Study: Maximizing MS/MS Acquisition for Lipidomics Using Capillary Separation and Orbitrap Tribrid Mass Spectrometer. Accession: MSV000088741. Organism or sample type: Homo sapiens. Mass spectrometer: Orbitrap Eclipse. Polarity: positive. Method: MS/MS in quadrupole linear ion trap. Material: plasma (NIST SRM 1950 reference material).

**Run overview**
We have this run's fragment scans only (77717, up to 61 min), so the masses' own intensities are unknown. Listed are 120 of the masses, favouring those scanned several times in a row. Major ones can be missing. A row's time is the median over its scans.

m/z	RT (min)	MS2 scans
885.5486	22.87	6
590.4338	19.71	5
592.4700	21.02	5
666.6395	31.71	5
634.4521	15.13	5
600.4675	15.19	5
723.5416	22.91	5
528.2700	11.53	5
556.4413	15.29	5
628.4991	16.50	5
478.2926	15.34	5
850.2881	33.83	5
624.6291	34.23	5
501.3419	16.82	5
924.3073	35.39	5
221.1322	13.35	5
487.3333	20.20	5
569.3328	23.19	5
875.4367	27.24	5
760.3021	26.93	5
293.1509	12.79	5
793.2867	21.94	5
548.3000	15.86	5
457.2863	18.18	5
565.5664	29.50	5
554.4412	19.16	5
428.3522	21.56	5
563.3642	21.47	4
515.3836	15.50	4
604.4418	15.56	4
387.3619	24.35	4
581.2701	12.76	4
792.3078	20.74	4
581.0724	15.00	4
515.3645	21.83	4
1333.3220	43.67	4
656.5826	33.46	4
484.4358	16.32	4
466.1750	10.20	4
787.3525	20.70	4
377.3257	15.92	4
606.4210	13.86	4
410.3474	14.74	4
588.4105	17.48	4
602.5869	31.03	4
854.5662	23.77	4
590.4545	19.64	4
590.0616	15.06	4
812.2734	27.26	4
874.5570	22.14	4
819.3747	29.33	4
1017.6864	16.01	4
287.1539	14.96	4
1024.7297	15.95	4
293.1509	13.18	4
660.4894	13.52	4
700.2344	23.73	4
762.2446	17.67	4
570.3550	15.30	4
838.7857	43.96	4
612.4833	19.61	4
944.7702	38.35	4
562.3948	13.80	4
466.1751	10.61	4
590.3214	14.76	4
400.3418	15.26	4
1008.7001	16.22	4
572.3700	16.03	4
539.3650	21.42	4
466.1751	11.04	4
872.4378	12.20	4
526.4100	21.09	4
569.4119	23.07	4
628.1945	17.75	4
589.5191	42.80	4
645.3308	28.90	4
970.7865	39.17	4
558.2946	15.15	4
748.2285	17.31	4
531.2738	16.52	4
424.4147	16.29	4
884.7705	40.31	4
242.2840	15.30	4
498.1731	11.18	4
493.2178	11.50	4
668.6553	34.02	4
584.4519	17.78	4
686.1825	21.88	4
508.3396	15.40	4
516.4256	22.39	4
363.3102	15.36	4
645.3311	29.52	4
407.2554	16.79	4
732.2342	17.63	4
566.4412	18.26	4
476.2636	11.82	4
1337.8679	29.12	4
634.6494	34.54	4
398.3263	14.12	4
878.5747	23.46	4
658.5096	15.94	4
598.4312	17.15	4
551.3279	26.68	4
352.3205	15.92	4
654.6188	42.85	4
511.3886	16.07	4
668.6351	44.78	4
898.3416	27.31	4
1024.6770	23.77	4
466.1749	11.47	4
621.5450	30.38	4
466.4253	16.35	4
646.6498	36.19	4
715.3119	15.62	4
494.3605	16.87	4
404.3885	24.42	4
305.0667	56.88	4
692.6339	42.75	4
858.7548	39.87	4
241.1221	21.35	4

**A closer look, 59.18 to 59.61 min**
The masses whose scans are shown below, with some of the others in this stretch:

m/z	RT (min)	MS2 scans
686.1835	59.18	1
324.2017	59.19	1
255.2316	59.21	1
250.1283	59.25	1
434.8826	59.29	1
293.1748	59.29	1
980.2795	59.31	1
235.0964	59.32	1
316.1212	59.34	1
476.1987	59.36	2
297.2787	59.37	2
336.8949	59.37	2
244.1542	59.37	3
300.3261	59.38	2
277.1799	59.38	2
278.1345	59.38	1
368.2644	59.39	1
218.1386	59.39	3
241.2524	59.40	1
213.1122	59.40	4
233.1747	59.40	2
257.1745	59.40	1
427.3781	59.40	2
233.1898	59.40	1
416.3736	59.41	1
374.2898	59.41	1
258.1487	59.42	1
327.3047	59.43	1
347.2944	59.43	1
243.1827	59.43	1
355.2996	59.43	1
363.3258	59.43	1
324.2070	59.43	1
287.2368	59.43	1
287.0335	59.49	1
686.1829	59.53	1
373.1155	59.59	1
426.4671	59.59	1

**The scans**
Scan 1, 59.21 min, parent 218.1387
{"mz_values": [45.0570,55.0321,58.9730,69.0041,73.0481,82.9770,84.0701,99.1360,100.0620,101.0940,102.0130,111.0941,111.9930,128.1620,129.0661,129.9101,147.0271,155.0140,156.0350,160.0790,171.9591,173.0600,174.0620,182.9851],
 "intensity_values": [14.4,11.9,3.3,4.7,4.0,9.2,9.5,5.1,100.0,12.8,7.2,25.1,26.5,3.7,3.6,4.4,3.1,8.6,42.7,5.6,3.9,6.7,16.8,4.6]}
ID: Ion formula probably C10H20NO4+. Much of the strong signal is not assigned to this ion.

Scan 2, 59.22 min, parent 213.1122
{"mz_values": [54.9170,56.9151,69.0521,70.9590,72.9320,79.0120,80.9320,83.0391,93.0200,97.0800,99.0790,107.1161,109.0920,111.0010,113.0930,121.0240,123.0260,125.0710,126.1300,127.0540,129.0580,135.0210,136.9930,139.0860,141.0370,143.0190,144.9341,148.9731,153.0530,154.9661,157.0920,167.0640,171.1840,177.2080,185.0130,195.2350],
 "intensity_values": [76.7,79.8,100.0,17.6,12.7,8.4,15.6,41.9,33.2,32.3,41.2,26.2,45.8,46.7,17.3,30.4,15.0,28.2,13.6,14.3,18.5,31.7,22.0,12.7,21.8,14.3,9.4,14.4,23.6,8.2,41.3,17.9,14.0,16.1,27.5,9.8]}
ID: No confident formula. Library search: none.

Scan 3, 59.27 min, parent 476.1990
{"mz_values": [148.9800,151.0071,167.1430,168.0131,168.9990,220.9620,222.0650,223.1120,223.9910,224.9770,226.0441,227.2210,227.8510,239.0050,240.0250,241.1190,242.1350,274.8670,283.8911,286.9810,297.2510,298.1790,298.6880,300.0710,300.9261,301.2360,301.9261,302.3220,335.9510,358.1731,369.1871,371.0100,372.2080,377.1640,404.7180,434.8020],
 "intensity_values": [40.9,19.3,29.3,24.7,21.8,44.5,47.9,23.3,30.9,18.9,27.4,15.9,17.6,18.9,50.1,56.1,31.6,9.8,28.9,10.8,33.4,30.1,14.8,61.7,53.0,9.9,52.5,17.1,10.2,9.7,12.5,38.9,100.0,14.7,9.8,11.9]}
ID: No confident formula. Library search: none.

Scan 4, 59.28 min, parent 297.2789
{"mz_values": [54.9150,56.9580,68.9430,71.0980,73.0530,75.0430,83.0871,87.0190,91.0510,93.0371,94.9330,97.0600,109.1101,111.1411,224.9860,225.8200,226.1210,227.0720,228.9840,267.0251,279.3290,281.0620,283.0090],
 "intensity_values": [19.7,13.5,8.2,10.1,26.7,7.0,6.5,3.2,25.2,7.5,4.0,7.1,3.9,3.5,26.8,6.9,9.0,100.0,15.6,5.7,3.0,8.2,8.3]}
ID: Ion formula probably C19H37O2+. Much of the strong signal is not assigned to this ion.

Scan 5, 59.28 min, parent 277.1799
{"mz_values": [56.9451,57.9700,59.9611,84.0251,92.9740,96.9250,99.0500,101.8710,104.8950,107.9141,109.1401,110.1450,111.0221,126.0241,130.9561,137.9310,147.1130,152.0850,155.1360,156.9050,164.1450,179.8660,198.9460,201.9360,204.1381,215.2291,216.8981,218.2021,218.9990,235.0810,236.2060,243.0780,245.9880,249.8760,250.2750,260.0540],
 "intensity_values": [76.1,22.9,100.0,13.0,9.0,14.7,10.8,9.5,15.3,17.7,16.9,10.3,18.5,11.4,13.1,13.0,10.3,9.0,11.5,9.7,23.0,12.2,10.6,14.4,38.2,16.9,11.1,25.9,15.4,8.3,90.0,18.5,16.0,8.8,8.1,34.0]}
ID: Ion formula probably C17H25O3+. This scan alone may not settle the call. Much of the strong signal is not assigned to this ion.

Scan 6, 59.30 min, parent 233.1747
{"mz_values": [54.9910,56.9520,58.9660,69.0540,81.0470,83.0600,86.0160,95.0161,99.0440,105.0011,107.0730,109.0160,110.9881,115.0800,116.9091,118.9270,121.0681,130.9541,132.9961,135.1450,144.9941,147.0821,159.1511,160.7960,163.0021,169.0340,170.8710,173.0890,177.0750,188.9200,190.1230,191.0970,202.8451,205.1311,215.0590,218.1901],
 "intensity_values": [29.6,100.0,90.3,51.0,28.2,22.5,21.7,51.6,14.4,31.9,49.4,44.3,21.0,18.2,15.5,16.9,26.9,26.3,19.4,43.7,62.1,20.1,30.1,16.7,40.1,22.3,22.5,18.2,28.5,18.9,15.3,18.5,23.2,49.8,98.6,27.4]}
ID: No confident formula. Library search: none.

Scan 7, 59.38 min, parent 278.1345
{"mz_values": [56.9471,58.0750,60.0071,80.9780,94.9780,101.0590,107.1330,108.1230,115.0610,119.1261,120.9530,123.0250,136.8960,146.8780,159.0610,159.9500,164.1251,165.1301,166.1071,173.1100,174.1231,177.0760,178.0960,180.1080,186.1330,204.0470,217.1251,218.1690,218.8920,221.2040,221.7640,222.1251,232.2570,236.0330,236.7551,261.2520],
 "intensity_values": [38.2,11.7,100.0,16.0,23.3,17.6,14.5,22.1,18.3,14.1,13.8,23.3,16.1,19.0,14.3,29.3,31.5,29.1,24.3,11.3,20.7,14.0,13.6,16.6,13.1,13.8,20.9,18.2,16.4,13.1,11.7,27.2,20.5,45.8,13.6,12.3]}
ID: No confident formula. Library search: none.

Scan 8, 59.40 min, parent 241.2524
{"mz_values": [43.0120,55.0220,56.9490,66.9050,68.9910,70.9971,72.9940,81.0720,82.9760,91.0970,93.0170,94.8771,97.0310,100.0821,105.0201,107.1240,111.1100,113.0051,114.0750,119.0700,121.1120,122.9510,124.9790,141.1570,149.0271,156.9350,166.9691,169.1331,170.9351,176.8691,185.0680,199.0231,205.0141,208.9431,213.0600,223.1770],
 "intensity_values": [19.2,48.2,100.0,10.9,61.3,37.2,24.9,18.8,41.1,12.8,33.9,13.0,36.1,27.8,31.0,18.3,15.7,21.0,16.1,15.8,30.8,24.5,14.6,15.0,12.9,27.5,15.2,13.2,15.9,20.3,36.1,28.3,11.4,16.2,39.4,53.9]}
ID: No confident formula. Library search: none.

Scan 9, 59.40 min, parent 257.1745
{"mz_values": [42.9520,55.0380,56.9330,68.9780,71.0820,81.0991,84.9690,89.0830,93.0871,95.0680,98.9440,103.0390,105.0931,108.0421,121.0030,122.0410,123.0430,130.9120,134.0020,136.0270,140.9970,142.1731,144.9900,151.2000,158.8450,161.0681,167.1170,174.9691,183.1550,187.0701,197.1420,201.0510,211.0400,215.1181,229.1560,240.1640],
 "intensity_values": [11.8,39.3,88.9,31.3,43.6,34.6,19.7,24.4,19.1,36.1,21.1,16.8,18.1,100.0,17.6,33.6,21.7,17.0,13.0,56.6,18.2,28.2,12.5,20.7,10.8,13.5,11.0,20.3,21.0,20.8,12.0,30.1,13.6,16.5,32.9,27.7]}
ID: Ion formula probably C14H25O4+. Much of the strong signal is not assigned to this ion.

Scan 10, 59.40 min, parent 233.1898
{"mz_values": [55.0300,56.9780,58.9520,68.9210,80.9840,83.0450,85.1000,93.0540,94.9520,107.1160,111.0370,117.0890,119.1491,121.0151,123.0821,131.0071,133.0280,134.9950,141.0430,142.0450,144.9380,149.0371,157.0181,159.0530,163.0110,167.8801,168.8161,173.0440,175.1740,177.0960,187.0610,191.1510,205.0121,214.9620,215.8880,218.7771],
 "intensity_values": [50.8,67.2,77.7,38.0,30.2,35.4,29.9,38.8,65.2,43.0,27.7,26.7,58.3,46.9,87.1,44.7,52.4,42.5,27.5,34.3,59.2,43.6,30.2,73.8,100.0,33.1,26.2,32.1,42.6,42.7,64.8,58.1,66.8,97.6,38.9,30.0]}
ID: No confident formula. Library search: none.

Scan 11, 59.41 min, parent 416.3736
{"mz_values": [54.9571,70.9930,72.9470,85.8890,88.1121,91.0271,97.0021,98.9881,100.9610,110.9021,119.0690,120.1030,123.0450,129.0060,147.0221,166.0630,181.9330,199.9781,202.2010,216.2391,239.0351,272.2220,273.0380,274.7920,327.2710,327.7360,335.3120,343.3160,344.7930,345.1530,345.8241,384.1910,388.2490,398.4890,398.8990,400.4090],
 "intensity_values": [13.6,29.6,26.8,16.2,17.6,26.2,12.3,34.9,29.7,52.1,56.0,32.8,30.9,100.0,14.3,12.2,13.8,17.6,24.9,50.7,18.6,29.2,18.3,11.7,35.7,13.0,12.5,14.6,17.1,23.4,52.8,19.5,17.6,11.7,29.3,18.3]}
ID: Ion formula probably C24H50NO4+. Much of the strong signal is not assigned to this ion.

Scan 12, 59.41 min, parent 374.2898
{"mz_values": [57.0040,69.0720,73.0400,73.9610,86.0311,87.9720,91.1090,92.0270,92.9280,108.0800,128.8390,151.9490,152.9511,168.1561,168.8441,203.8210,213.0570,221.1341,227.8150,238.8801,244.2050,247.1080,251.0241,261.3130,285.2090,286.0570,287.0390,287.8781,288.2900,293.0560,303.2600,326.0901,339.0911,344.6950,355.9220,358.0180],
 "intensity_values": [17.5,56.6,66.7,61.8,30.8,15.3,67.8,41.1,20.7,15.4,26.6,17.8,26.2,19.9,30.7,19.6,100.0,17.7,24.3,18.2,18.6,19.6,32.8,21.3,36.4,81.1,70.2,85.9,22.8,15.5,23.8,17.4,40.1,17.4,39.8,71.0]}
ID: No confident formula. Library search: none.

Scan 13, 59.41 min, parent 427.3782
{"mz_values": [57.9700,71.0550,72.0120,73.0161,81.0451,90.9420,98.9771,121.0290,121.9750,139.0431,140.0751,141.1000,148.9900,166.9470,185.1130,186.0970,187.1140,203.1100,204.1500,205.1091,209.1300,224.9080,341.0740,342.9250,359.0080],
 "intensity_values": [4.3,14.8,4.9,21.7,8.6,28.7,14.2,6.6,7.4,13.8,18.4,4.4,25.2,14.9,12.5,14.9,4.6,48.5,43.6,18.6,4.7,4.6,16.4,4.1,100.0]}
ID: Composition C26H51O4+; not identified further. This scan alone may not settle the call. Much of the strong signal is not assigned to this ion.

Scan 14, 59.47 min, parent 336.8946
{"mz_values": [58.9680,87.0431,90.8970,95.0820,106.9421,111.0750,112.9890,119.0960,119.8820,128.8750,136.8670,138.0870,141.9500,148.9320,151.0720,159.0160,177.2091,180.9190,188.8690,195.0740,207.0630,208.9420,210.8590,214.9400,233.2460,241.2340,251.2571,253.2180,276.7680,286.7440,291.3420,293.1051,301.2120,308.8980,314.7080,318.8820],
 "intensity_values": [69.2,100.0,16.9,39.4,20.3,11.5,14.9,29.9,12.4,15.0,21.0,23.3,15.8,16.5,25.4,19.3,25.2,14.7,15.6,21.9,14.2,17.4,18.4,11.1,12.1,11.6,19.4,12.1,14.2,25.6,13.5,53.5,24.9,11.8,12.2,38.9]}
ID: Losses from the precursor: H2O to 318.8820, CO to 308.8980. No confident formula. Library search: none.

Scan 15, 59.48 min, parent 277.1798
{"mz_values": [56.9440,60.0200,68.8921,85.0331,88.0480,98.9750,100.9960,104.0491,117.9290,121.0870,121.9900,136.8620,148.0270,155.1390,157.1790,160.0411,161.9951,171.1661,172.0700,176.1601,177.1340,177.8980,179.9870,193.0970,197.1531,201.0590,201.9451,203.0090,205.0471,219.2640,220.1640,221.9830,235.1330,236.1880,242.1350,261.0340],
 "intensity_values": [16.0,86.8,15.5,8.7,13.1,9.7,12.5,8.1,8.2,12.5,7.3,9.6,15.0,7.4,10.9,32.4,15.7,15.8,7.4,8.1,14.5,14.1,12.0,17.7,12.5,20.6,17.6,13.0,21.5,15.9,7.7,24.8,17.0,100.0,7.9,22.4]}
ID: Ion formula probably C17H25O3+. Much of the strong signal is not assigned to this ion.

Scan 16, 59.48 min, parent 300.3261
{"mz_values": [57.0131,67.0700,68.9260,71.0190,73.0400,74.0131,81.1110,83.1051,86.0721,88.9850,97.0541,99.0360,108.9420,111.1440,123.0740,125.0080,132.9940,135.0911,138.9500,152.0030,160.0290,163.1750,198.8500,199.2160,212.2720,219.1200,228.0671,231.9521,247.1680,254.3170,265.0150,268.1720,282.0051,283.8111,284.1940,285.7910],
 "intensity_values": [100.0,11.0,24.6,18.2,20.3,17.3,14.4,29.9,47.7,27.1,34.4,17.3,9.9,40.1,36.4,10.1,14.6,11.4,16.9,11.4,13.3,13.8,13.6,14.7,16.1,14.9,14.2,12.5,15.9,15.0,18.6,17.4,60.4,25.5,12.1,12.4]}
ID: No confident formula. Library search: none.

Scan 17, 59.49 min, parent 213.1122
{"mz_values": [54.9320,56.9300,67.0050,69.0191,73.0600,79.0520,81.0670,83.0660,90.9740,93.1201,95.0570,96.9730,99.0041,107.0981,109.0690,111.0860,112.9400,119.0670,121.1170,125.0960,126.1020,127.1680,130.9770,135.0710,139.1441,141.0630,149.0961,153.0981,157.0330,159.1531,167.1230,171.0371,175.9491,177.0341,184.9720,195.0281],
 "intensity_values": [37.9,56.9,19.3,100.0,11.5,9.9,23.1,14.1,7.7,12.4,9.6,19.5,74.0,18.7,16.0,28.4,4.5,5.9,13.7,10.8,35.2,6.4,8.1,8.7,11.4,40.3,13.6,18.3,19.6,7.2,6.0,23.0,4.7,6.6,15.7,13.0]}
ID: Ion formula probably C11H17O4+. This ion alone may not settle the call. Much of the strong signal is not assigned to this ion.

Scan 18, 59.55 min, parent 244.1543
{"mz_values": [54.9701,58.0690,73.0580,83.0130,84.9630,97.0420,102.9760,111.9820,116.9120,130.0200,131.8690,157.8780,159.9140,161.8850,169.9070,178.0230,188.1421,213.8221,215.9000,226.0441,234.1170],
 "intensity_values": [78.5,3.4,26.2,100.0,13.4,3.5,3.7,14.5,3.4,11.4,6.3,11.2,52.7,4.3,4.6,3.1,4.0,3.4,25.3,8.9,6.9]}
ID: Ion formula probably C12H22NO4+. Much of the strong signal is not assigned to this ion.

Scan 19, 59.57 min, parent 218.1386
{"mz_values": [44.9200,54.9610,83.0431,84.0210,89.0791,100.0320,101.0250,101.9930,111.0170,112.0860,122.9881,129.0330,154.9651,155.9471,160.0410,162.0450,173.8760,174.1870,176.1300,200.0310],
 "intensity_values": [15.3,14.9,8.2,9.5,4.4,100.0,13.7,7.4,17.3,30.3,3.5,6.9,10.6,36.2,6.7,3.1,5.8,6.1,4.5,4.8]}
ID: Ion formula probably C10H20NO4+.

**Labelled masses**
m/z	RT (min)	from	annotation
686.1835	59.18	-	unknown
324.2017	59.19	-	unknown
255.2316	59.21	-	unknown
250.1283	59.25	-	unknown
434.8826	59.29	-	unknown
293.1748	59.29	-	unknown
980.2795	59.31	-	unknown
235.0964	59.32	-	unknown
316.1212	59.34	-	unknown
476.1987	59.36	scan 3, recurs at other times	unknown (perhaps background, or a peak's tail)
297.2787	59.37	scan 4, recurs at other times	tentatively C19H37O2+ (the spectrum may be mixed) (perhaps background, or a peak's tail)
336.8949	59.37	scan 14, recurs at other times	unknown (perhaps background, or a peak's tail)
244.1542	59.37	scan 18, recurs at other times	tentatively C12H22NO4+ (the spectrum may be mixed) (perhaps background, or a peak's tail)
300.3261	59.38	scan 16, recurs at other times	unknown (perhaps background, or a peak's tail)
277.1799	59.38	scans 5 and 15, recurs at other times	tentatively C17H25O3+ (the spectrum may be mixed) (perhaps background, or a peak's tail)
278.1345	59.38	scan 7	unknown
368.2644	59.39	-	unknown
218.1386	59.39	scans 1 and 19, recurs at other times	tentatively C10H20NO4+ (the spectrum may be mixed) (perhaps background, or a peak's tail)
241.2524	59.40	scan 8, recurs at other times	unknown (perhaps background, or a peak's tail)
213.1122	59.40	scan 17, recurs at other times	tentatively C11H17O4+ (the spectrum may be mixed) (perhaps background, or a peak's tail)
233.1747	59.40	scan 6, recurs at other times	unknown (perhaps background, or a peak's tail)
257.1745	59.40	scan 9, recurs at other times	tentatively C14H25O4+ (the spectrum may be mixed) (perhaps background, or a peak's tail)
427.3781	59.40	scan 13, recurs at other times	probably C26H51O4+ (the spectrum may be mixed) (perhaps background, or a peak's tail)
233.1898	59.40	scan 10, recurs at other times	unknown (perhaps background, or a peak's tail)
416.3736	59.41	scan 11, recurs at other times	tentatively C24H50NO4+ (the spectrum may be mixed) (perhaps background, or a peak's tail)
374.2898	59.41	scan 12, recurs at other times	unknown (perhaps background, or a peak's tail)
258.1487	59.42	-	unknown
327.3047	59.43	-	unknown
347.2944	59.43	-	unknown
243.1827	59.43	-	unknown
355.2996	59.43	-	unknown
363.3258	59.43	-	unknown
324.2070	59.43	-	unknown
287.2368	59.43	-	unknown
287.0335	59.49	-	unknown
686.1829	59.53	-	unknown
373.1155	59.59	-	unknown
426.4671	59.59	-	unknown